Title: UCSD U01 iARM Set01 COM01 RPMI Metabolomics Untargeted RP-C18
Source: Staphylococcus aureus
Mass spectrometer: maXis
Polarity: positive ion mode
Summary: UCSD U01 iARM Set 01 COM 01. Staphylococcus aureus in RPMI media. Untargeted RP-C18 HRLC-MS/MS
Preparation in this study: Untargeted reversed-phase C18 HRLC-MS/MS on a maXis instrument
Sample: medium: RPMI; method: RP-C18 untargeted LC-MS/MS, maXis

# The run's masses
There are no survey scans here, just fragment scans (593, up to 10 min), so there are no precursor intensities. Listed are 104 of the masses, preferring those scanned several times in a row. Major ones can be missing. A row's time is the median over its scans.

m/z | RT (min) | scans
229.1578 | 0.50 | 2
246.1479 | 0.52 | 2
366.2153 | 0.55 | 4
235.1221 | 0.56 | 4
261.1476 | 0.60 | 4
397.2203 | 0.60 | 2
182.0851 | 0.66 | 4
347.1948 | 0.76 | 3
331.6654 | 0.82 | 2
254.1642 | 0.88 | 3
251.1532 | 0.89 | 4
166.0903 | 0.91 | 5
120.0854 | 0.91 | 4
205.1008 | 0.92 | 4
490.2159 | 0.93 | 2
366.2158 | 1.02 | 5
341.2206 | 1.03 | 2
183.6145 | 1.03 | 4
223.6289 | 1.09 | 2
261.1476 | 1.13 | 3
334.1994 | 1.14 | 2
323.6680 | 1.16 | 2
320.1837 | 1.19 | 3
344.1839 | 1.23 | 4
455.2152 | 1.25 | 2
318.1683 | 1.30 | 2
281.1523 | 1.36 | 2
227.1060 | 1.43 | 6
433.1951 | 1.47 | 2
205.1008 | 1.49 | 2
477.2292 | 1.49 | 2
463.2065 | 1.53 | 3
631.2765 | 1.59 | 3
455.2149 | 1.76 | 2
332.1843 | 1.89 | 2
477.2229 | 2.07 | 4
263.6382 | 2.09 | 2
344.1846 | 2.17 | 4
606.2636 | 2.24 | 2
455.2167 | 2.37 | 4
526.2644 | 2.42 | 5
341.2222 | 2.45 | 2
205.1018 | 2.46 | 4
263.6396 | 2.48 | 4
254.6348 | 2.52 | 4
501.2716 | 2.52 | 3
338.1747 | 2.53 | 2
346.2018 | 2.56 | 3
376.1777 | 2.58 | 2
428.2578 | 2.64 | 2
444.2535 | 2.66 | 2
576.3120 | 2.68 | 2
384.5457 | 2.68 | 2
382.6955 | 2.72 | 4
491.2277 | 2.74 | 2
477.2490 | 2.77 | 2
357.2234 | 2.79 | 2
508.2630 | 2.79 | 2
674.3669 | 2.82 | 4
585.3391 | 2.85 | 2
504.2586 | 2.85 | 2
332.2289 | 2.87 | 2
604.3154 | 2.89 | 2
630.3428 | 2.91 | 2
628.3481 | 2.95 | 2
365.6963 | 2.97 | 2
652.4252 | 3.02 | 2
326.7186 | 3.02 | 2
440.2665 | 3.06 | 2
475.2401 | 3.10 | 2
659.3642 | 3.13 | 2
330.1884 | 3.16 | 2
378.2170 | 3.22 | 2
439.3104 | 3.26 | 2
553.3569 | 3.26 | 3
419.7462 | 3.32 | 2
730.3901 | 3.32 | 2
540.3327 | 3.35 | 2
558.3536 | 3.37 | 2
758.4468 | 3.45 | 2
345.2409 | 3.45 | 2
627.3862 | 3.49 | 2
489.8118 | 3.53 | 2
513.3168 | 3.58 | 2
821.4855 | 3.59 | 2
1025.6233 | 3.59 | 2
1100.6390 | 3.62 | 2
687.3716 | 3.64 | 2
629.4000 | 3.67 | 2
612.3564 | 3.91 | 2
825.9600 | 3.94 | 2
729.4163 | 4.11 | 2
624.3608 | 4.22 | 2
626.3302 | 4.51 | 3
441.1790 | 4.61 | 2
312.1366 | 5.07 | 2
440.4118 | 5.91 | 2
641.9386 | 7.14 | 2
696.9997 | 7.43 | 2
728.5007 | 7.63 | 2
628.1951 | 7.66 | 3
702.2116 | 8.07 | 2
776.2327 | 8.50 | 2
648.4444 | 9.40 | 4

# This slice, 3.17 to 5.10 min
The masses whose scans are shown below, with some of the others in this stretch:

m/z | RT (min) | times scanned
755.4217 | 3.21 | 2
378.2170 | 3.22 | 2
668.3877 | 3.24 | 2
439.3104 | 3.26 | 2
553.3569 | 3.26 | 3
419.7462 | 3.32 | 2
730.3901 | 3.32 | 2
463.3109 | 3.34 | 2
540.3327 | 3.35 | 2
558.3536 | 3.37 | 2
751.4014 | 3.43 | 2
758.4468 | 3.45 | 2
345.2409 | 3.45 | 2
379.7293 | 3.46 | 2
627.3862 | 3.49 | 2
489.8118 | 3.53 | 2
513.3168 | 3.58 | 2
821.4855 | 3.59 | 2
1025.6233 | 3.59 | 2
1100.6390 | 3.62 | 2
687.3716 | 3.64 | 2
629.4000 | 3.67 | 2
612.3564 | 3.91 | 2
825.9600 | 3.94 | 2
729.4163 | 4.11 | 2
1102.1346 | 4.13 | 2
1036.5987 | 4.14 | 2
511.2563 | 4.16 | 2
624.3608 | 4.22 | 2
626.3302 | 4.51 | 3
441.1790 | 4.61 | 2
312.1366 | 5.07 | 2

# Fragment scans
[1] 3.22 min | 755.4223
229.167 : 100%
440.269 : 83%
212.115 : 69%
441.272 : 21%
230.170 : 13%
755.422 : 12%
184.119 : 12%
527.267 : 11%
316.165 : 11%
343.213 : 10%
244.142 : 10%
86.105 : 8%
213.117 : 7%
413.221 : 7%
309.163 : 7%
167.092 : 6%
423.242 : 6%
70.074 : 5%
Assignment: No formula scored well. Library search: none.

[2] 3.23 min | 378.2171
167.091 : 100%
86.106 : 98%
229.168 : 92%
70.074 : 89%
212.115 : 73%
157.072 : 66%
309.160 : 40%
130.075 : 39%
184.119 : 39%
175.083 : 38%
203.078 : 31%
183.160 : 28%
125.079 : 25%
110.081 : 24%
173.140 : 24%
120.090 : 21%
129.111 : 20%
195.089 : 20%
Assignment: No formula scored well. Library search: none.

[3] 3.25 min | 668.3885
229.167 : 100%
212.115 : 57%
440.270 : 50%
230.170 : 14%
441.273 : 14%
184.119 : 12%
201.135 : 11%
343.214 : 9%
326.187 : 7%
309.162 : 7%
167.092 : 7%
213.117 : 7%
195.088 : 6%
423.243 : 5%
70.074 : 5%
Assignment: No formula scored well. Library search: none.

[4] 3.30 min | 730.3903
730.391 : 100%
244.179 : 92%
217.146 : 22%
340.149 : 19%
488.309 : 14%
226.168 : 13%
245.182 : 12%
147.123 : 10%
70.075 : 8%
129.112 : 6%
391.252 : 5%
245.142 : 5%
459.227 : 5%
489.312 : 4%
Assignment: No formula scored well. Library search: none.

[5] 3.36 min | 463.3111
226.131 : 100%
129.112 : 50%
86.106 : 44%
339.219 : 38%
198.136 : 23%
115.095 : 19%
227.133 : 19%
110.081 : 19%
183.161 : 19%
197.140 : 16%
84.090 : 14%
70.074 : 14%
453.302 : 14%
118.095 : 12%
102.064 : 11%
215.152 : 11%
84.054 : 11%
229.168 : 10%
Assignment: No formula scored well. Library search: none.

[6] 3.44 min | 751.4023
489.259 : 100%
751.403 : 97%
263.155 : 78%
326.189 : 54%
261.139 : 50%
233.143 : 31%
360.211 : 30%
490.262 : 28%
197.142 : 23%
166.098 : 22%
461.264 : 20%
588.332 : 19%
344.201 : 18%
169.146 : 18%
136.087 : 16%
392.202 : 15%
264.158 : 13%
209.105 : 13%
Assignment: Formula candidates: C38H59N2O13+, score 0.09. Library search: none.

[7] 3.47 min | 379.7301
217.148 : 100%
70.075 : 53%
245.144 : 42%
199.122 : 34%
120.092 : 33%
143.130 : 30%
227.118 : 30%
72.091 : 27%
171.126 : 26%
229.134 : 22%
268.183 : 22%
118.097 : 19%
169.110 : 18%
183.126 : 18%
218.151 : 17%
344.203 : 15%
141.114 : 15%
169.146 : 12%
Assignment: No formula scored well. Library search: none.

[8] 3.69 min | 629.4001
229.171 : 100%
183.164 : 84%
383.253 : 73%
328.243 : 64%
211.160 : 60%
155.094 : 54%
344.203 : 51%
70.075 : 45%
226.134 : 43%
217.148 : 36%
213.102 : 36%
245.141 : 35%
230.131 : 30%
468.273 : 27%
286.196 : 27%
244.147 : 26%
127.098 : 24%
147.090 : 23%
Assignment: No formula scored well. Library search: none.

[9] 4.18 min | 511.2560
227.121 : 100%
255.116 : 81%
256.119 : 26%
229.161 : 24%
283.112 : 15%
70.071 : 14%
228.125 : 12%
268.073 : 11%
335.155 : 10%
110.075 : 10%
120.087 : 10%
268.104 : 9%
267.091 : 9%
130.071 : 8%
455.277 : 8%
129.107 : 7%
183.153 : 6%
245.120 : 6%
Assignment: Ion formula C27H35N4O6+; adduct and structure open. A better scan would help confirm this.

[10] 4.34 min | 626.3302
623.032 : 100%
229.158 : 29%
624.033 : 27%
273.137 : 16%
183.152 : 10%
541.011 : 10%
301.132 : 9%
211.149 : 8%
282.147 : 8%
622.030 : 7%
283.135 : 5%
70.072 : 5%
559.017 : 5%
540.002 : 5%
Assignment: Ion C31H44N7O7+, likely [M+H]+ of C31H43N7O7; structure open. Much of the strong signal is not assigned to this ion.

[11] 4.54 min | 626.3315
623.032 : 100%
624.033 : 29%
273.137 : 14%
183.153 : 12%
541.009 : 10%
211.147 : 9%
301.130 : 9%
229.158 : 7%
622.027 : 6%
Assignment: Ion C31H44N7O7+, likely [M+H]+ of C31H43N7O7; structure open. Much of the strong signal is not assigned to this ion.

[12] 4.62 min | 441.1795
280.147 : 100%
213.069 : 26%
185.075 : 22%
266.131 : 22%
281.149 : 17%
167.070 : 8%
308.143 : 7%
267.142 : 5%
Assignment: Ion C22H25N4O6+, likely [M+H]+ of C22H24N4O6; structure open. Likely class: Carboxylic acids and derivatives. A better scan would help confirm this.
Annotated peaks:
  167.070 C9H11O3+
  213.069 C17H9+
  266.131 C16H16N3O+
  280.147 C17H18N3O+
  308.143 C18H18N3O2+
Candidates for C22H24N4O6 [M+H]+, with the chance of each:
  CC(C)C(NC(=O)c1cc2c(cn1)[nH]c1ccccc12)C(=O)NC(CCC(=O)O)C(=O)O (in silico), p=0.19
  something else, p=0.81

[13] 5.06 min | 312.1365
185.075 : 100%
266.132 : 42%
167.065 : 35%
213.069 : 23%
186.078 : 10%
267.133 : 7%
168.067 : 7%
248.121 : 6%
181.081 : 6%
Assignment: Precursor loses CH2O2 to 266.132. Formula candidates: C14H22N3O3S+, score 0.16. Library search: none.

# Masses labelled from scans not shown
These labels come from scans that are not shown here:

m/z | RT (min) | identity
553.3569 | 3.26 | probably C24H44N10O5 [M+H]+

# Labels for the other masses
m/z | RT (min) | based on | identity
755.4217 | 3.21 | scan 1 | not assigned
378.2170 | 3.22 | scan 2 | not assigned
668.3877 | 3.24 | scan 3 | not assigned
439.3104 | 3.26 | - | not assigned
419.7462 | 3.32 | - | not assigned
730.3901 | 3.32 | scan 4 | not assigned
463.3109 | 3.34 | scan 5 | not assigned
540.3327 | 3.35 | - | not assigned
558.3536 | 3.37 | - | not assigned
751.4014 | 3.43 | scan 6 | not assigned
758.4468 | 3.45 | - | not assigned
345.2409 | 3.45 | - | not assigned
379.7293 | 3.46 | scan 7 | not assigned
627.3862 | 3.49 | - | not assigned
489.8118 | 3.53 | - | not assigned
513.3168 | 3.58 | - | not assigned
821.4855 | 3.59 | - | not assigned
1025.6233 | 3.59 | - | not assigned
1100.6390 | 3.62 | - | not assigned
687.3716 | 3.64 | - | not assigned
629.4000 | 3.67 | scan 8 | not assigned
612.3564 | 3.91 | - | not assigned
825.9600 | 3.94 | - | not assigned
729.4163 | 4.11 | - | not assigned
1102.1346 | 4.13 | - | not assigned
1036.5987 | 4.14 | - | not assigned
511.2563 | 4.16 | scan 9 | probably C27H35N4O6+
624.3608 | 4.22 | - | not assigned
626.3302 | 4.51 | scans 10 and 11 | probably C31H43N7O7 [M+H]+ (the spectrum may be mixed)
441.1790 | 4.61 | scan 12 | probably C22H24N4O6 [M+H]+
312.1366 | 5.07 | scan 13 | not assigned